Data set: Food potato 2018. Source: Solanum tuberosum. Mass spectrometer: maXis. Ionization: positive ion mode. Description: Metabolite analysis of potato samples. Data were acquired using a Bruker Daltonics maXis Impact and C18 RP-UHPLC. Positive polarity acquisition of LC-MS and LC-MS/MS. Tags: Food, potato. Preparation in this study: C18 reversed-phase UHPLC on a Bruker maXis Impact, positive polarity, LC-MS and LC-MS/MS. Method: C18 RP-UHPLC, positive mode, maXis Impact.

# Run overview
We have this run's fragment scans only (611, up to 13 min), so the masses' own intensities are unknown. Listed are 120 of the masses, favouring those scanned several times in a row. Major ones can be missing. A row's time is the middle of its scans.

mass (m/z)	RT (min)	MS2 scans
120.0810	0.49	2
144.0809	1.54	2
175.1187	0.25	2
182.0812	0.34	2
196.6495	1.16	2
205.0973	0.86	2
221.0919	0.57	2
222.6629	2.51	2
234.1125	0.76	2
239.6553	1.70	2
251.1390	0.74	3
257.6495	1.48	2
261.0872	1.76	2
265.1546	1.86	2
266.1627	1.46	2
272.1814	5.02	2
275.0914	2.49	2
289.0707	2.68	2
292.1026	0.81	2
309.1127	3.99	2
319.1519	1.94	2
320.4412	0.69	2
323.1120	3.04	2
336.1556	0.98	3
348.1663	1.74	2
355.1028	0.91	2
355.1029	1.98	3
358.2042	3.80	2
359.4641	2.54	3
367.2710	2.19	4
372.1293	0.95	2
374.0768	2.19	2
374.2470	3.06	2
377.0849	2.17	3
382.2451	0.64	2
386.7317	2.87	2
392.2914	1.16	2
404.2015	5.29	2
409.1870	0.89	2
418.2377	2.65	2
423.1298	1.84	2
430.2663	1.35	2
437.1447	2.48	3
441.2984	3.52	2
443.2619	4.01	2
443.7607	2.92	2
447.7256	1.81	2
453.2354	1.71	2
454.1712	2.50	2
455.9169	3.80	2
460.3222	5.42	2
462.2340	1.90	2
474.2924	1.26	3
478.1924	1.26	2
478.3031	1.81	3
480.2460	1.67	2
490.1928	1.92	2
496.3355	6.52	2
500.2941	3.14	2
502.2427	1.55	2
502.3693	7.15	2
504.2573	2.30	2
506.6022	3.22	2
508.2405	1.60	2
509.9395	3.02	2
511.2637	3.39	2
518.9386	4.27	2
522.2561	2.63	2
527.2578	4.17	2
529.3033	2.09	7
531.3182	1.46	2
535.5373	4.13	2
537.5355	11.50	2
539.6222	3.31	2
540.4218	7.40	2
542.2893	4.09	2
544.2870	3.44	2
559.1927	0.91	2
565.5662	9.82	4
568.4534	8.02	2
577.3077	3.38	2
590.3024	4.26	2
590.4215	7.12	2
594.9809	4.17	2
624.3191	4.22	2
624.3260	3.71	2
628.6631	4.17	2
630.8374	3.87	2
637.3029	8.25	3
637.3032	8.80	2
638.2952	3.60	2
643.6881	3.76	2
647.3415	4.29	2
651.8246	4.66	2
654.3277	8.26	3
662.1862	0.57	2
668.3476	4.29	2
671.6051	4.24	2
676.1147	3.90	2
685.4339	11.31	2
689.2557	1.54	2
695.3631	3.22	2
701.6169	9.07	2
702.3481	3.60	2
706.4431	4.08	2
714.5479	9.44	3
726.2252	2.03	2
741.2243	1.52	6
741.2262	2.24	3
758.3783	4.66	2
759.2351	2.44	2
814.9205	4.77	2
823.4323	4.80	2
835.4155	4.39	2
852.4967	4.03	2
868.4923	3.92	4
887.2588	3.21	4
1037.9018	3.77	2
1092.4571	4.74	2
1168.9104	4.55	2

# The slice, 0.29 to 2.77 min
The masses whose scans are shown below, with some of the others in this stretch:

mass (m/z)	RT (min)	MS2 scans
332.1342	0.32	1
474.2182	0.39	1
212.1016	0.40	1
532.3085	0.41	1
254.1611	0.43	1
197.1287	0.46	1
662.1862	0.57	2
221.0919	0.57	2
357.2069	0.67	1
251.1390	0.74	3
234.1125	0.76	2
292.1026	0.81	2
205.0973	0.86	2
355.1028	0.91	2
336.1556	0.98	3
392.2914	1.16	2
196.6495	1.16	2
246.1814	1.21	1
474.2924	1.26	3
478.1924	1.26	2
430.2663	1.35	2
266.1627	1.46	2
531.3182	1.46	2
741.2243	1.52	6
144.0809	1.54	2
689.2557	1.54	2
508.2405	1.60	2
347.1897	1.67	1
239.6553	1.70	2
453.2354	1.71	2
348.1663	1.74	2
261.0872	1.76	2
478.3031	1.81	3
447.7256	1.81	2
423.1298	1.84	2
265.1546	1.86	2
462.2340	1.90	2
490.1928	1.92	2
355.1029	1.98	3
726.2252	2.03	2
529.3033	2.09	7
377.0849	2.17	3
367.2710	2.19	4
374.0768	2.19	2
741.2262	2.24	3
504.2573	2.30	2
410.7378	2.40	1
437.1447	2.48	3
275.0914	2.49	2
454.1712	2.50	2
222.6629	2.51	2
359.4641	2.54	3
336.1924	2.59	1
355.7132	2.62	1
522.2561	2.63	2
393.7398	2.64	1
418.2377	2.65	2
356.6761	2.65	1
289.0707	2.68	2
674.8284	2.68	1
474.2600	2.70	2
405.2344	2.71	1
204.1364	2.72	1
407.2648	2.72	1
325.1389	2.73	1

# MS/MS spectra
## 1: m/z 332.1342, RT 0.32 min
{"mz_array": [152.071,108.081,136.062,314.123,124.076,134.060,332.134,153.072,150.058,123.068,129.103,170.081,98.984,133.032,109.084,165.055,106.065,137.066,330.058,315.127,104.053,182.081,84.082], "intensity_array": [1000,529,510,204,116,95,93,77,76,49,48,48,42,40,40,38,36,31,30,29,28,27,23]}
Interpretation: [M+H]+ of C14H21NO8; a weak lead is Pyridoxine + O-Hex, Cc1ncc(COC2OC(CO)C(O)C(O)C2O)c(CO)c1O or something close to it. (p = 0.58).
Peak assignments:
  108.081 = C7H10N+
  124.076 = C7H10NO+
  134.060 = C8H8NO+
  152.071 = C8H10NO2+
  170.081 = C8H12NO3+
  314.123 = C14H20NO7+ (H2O lost)
  332.134 = C14H22NO8+ precursor
Chance of each structure for C14H21NO8 [M+H]+:
  Pyridoxine + O-Hex, Cc1ncc(COC2OC(CO)C(O)C(O)C2O)c(CO)c1O 0.15
  Cc1ncc(COCC2OC(O)C(O)C(O)C2O)c(CO)c1O 0.08
  Cc1ncc(COC2(CO)OC(CO)C(O)C2O)c(CO)c1O 0.04
  something else 0.73

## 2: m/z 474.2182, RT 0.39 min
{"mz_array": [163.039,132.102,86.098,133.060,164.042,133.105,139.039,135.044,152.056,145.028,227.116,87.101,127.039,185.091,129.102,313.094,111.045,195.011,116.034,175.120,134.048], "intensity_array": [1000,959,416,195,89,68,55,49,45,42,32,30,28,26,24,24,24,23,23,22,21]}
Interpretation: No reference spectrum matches. Formula: undetermined. Fragments with one fitting formula: 139.039 C7H7O3+, 132.102 C6H14NO2+.

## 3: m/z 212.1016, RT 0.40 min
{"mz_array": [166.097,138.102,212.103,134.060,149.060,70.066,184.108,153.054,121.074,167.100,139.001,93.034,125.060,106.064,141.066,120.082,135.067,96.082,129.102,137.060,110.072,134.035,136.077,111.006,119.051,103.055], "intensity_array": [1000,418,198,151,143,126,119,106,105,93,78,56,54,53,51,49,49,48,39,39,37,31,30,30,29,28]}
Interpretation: C9H14N3O3+; most likely C9H13N3O3 as [M+H]+. No structure assigned. (p = 0.88).
Peak assignments:
  70.066 = C4H8N+
  93.034 = C6H5O+
  96.082 = C6H10N+
  106.064 = C7H8N+
  125.060 = C7H9O2+ (C2H5N3O lost)
  134.060 = C8H8NO+ (CH6N2O2 lost)
  138.102 = C7H12N3+ (C2H2O3 lost)
  141.066 = C6H9N2O2+ (C3H5NO lost)
  153.054 = C8H9O3+ (CH5N3 lost)
  166.097 = C8H12N3O+ (CH2O2 lost)
  184.108 = C8H14N3O2+ (CO lost)
  212.103 = C9H14N3O3+ precursor

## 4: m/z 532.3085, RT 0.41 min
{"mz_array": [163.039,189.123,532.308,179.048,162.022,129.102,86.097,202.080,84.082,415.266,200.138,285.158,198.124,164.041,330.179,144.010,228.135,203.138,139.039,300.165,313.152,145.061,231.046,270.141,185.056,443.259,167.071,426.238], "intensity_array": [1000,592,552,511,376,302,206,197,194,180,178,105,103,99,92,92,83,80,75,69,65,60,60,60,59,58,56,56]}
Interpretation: C22H42N7O8+; most likely C22H41N7O8 as [M+H]+. No structure assigned. (p = 0.89). Class: Carboxylic acids and derivatives. This scan alone may not settle the call.
Peak assignments:
  86.097 = C5H12N+
  139.039 = C7H7O3+
  145.061 = C5H9N2O3+
  163.039 = C9H7O3+
  167.071 = C9H11O3+
  189.123 = C8H17N2O3+
  198.124 = C9H16N3O2+
  228.135 = C10H18N3O3+
  270.141 = C7H20N5O6+
  300.165 = C11H26NO8+
  313.152 = C13H21N4O5+
  415.266 = C18H35N6O5+
  532.308 = C22H42N7O8+ precursor

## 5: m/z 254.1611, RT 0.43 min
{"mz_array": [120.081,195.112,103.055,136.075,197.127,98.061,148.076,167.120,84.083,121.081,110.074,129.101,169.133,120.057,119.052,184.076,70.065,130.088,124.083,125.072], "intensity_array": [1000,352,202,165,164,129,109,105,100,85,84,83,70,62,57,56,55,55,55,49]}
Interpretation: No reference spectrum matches. Formula: undetermined. Fragments with one fitting formula: 70.065 C4H8N+.

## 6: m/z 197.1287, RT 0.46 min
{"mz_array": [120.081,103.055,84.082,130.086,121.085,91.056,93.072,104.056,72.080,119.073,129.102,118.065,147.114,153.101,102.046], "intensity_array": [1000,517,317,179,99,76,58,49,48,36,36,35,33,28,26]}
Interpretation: [M+NH4]+ of C10H13NO2; a weak lead is Methyl l-phenylalaninate, COC(=O)C(N)Cc1ccccc1 or something close to it. (p = 0.54).
Peak assignments:
  72.080 = C4H10N+
  103.055 = C8H7+
  130.086 = C6H12NO2+ (C4H5N lost)
Chance of each structure for C10H13NO2 [M+NH4]+:
  Methyl l-phenylalaninate, COC(=O)C(N)Cc1ccccc1 0.43
  N-(2-hydroxy-2-phenylethyl)acetamide, CC(=O)NCC(O)c1ccccc1 0.04
  something else 0.53

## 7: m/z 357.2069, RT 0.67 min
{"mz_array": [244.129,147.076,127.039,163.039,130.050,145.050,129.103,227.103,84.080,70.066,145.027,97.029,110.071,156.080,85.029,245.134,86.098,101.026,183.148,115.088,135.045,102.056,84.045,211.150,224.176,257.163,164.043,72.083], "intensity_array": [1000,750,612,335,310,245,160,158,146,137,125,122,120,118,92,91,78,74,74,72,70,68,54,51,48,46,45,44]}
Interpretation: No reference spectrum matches. Formula: undetermined. Fragments with one fitting formula: 147.076 C5H11N2O3+, 145.050 C6H9O4+, 130.050 C5H8NO3+, 127.039 C6H7O3+, 110.071 C5H8N3+, 102.056 C4H8NO2+, 84.080 C5H10N+, 84.045 C4H6NO+.

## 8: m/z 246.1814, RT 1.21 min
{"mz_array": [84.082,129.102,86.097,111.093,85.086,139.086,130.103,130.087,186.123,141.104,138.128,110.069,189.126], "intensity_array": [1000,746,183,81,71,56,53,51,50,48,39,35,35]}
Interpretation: C11H24N3O3+; most likely C11H23N3O3 as [M+H]+. No structure assigned. (p = 0.93). Class: Carboxylic acids and derivatives. This scan alone may not settle the call.
Peak assignments:
  84.082 = C5H10N+
  86.097 = C5H12N+
  111.093 = C6H11N2+
  130.087 = C6H12NO2+
  186.123 = C8H16N3O2+ (C3H8O lost)
Chance of each structure for C11H23N3O3 [M+H]+:
  Lysylvaline, CC(C)C(NC(=O)C(N)CCCCN)C(=O)O 0.27
  Valyllysine, CC(C)C(N)C(=O)NC(CCCCN)C(=O)O 0.05
  something else 0.68

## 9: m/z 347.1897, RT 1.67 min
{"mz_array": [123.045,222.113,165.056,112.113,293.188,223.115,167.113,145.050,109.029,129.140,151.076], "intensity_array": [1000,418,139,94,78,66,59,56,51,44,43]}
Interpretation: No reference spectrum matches. Formula: undetermined. Fragments with one fitting formula: 145.050 C6H9O4+, 123.045 C7H7O2+, 109.029 C6H5O2+.

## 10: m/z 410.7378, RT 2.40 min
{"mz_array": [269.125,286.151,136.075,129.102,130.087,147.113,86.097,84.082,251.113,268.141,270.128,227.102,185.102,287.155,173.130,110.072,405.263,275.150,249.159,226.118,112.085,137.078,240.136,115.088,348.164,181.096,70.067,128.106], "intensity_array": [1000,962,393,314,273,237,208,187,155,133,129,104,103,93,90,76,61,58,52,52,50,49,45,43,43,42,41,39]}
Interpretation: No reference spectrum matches. Formula: undetermined. Fragments with one fitting formula: 147.113 C6H15N2O2+, 130.087 C6H12NO2+.

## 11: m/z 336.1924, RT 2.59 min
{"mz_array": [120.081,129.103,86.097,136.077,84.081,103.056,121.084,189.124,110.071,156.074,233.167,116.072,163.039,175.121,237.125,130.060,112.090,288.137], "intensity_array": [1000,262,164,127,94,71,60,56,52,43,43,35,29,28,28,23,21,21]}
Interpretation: C17H26N3O4+; most likely C17H25N3O4 as [M+H]+. No structure assigned. (p = 0.97).
Peak assignments:
  84.081 = C5H10N+
  86.097 = C5H12N+
  110.071 = C5H8N3+
  136.077 = C8H10NO+
  189.124 = C8H17N2O3+
Chance of each structure for C17H25N3O4 [M+H]+:
  Phe-Leu-Gly, CC(C)CC(NC(=O)C(N)Cc1ccccc1)C(=O)NCC(=O)O 0.11
  Phe-Ile-Gly, CCC(C)C(NC(=O)C(N)Cc1ccccc1)C(=O)NCC(=O)O 0.10
  something else 0.79

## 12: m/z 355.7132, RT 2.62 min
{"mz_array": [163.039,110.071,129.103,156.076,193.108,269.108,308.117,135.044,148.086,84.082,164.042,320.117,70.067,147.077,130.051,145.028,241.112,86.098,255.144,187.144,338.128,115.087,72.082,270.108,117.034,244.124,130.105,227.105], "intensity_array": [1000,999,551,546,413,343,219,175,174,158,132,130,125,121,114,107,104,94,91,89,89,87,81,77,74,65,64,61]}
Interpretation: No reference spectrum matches. Formula: undetermined. Fragments with one fitting formula: 130.051 C5H8NO3+, 115.087 C5H11N2O+, 110.071 C5H8N3+. Often a marker: 110.071 (histidine immonium); isomers are possible.

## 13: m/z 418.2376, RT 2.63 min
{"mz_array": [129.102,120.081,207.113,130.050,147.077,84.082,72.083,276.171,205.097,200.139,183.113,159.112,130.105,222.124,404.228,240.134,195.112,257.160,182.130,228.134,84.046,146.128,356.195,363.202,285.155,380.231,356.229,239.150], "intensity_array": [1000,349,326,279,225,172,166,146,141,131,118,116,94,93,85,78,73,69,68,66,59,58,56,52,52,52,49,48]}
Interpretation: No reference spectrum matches. Ranked ion formulas (unconfirmed): C19H36N3O5S+, score 0.08. Fragments with one fitting formula: 147.077 C5H11N2O3+, 146.128 C6H16N3O+, 130.050 C5H8NO3+.

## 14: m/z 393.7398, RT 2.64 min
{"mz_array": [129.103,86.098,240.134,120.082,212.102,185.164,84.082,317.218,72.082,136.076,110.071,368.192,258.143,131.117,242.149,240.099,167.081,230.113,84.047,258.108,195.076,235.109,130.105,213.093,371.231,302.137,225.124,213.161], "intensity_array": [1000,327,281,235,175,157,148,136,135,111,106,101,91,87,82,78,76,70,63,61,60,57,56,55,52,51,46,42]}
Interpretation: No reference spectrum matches. Formula: undetermined. Fragments with one fitting formula: 136.076 C8H10NO+, 110.071 C5H8N3+.

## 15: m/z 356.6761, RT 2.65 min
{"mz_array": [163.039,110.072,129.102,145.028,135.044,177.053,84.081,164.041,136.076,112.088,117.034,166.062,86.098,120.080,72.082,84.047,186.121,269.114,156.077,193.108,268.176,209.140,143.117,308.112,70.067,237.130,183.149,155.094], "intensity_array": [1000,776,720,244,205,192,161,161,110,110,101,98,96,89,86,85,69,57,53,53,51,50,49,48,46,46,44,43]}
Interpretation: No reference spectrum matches. Formula: undetermined. Fragments with one fitting formula: 156.077 C6H10N3O2+, 136.076 C8H10NO+, 84.081 C5H10N+. Often a marker: 84.081 (lysine or pipecolate immonium); isomers are possible.

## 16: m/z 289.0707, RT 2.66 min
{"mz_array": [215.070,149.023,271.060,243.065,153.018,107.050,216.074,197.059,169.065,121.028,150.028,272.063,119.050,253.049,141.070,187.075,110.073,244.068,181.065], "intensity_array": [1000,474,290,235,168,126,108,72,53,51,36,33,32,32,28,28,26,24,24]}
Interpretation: [M+H]+ of C15H12O6; best candidate, uncertain: Dihydrokaempferol, O=C1c2c(O)cc(O)cc2OC(c2ccc(O)cc2)C1O. (p = 0.57). Class: Flavonoids.
Peak assignments:
  107.050 = C7H7O+
  121.028 = C7H5O2+
  149.023 = C8H5O3+
  153.018 = C7H5O4+
  169.065 = C12H9O+
  197.059 = C13H9O2+ (C2H4O4 lost)
  215.070 = C13H11O3+ (C2H2O3 lost)
  243.065 = C14H11O4+ (CH2O2 lost)
  271.060 = C15H11O5+ (H2O lost)
Chance of each structure for C15H12O6 [M+H]+:
  Dihydrokaempferol, O=C1c2c(O)cc(O)cc2OC(c2ccc(O)cc2)C1O 0.57
  something else 0.43

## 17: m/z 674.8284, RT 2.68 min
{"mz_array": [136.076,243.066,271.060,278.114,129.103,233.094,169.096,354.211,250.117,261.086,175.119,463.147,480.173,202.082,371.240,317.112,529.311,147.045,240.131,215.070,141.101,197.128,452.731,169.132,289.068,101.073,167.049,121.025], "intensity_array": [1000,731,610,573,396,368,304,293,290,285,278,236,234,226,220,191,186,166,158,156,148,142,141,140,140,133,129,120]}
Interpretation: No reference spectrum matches. Formula: undetermined. Fragments with one fitting formula: 136.076 C8H10NO+. Often a marker: 136.076 (tyrosine immonium); isomers are possible.

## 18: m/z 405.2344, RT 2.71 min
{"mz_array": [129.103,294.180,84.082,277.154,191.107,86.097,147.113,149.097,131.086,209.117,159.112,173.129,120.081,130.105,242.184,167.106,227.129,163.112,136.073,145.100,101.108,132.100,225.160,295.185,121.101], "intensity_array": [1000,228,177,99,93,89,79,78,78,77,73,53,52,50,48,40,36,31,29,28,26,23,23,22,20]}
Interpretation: C17H33N4O7+; most likely C17H32N4O7 as [M+H]+. No structure assigned. (p = 0.92). Class: Polypeptides. This scan alone may not settle the call.
Peak assignments:
  86.097 = C5H12N+
  131.086 = C10H11+
  147.113 = C6H15N2O2+
  159.112 = C7H15N2O2+
  173.129 = C8H17N2O2+
  191.107 = C12H15O2+
  209.117 = C12H17O3+
  277.154 = C15H21N2O3+
  294.180 = C15H24N3O3+
Chance of each structure for C17H32N4O7 [M+H]+:
  CC(C)CC(NC(=O)C(CO)NC(=O)C(NC(=O)C(N)CO)C(C)C)C(=O)O (in silico) 0.14
  CCC(C)C(NC(=O)C(CO)NC(=O)C(NC(=O)C(N)CO)C(C)C)C(=O)O (in silico) 0.05
  something else 0.81

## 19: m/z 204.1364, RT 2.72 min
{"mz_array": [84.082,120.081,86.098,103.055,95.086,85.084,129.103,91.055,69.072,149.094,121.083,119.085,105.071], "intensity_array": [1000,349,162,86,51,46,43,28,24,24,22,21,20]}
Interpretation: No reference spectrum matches. Formula: undetermined. Fragments with one fitting formula: 95.086 C7H11+.

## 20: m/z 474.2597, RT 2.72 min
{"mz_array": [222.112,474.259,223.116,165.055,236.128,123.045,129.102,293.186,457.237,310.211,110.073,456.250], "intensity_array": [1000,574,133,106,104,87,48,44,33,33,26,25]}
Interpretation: Likely Di-dihydrocaffeoyl spermidine, O=C(CCc1ccc(O)c(O)c1)NCCCCNCCCNC(=O)CCc1ccc(O)c(O)c1 (C25H35N3O6, [M+H]+). (p = 0.80). Class: Phenols.
Peak assignments:
  123.045 = C7H7O2+ (*Cc1ccc(O)c(O)c1)
  165.055 = C9H9O3+ (*C(=O)CCc1ccc(O)c(O)c1)
  222.112 = C12H16NO3+ (*CCCNC(=O)CCc1ccc(O)c(O)c1)
  236.128 = C13H18NO3+ (*CCCCNC(=O)CCc1ccc(O)c(O)c1)
  293.186 = C16H25N2O3+
  474.259 = C25H36N3O6+ precursor
Chance of each structure for C25H35N3O6 [M+H]+:
  Di-dihydrocaffeoyl spermidine, O=C(CCc1ccc(O)c(O)c1)NCCCCNCCCNC(=O)CCc1ccc(O)c(O)c1 0.80
  NCCCCN(CCCNC(=O)CCc1ccc(O)c(O)c1)C(=O)CCc1ccc(O)c(O)c1 0.06
  NCCCNCCCCN(C(=O)CCc1ccc(O)c(O)c1)C(=O)CCc1ccc(O)c(O)c1 0.03
  NCCCN(CCCCNC(=O)CCc1ccc(O)c(O)c1)C(=O)CCc1ccc(O)c(O)c1 0.03
  something else 0.08

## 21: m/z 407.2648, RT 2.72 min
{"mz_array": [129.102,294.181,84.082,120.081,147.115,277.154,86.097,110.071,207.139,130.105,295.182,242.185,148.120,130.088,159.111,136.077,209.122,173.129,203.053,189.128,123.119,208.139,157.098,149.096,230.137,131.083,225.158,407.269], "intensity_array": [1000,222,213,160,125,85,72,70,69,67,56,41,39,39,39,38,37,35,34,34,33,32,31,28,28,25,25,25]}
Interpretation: [M+H]+ of C21H34N4O4; a weak lead is Lys-Phe-Leu, CC(C)CC(NC(=O)C(Cc1ccccc1)NC(=O)C(N)CCCCN)C(=O)O or something close to it. (p = 0.52).
Peak assignments:
  84.082 = C5H10N+
  86.097 = C5H12N+
  110.071 = C5H8N3+
  277.154 = C15H21N2O3+
  294.181 = C15H24N3O3+
  407.269 = C21H35N4O4+ precursor

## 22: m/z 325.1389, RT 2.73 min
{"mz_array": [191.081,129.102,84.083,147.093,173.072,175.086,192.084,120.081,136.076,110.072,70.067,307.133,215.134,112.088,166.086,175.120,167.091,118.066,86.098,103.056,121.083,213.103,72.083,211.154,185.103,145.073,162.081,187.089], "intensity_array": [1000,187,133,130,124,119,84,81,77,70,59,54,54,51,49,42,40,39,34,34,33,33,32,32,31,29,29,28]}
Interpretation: Likely Quinoxalinedione + 2Methyl +, Cc1cc2[nH]c(=O)c(=O)n(CC(O)C(O)C(O)CO)c2cc1C (C15H20N2O6, [M+H]+). (p = 0.71).
Peak assignments:
  136.076 = C8H10NO+
  166.086 = C9H12NO2+
  173.072 = C10H9N2O+
  175.086 = C10H11N2O+
  191.081 = C10H11N2O2+ (*n1c(=O)c(=O)[nH]c2cc(C)c(C)cc21)
Chance of each structure for C15H20N2O6 [M+H]+:
  Quinoxalinedione + 2Methyl +, Cc1cc2[nH]c(=O)c(=O)n(CC(O)C(O)C(O)CO)c2cc1C 0.71
  Cc1cc2[nH]c(=O)c(=O)[nH]c2c(CC(O)C(O)C(O)CO)c1C 0.04
  something else 0.25

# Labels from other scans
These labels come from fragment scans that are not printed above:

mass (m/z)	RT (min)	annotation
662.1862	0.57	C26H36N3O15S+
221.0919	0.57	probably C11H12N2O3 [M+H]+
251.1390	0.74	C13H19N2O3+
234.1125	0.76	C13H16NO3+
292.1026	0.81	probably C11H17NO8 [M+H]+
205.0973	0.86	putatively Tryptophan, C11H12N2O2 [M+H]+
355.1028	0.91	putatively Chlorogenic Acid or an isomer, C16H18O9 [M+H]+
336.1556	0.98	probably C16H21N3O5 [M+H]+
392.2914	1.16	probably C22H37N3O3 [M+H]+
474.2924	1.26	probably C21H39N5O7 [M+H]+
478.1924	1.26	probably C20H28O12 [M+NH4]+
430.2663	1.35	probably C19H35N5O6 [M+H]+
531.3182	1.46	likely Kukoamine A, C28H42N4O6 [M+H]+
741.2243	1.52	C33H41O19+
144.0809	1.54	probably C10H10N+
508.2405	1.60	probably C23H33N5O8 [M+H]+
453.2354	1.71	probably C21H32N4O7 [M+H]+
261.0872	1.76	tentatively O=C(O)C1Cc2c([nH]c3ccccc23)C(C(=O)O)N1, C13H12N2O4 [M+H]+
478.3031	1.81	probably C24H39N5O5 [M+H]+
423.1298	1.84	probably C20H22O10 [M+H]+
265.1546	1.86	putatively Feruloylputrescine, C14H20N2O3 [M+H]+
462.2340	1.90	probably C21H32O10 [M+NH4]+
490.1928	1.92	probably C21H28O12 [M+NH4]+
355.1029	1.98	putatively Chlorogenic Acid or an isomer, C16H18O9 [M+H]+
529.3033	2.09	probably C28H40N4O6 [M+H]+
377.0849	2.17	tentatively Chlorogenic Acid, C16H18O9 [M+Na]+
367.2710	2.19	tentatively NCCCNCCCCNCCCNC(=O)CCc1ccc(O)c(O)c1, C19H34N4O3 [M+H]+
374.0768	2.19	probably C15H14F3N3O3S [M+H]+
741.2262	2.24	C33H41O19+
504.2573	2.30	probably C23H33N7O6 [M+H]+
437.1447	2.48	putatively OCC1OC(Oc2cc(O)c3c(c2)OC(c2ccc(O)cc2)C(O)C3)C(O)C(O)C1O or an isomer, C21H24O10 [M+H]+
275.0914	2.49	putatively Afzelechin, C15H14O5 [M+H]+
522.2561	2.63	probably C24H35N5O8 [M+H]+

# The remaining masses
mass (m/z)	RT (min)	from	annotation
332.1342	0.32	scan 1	tentatively Pyridoxine + O-Hex or an isomer, C14H21NO8 [M+H]+
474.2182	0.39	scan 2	unknown
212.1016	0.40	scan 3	probably C9H13N3O3 [M+H]+
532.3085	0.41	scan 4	probably C22H41N7O8 [M+H]+
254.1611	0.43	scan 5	unknown
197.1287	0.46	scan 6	tentatively Methyl l-phenylalaninate or an isomer, C10H13NO2 [M+NH4]+
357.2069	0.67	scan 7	unknown
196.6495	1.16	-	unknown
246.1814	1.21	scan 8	probably C11H23N3O3 [M+H]+
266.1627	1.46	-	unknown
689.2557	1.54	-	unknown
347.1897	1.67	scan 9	unknown
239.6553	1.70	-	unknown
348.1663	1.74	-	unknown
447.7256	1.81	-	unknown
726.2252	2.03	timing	probably [2M+NH4]+ of the molecule that gives 355.1029 (putatively Chlorogenic Acid or an isomer)
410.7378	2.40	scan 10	unknown
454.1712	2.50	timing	probably [M+NH4]+ of the molecule that gives 437.1447 (C21H24O10)
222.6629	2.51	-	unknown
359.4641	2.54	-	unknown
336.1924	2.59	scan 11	probably C17H25N3O4 [M+H]+
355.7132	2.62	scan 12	unknown
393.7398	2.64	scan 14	unknown
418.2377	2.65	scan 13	unknown
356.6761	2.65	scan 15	unknown
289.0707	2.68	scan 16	tentatively Dihydrokaempferol, C15H12O6 [M+H]+
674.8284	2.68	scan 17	unknown
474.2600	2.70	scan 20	likely Di-dihydrocaffeoyl spermidine, C25H35N3O6 [M+H]+
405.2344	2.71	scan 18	probably C17H32N4O7 [M+H]+
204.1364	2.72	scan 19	unknown
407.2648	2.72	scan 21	tentatively Lys-Phe-Leu or an isomer, C21H34N4O4 [M+H]+
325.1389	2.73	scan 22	likely Quinoxalinedione + 2Methyl +, C15H20N2O6 [M+H]+

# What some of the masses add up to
- At 1.98 min, 2 masses probably come from one molecule, putatively Chlorogenic Acid or an isomer (C16H18O9): 355.1029 [M+H]+ and 726.2252 [2M+NH4]+.
- At 2.48 min, 2 masses probably come from one molecule, putatively OCC1OC(Oc2cc(O)c3c(c2)OC(c2ccc(O)cc2)C(O)C3)C(O)C(O)C1O or an isomer (C21H24O10): 437.1447 [M+H]+ and 454.1712 [M+NH4]+.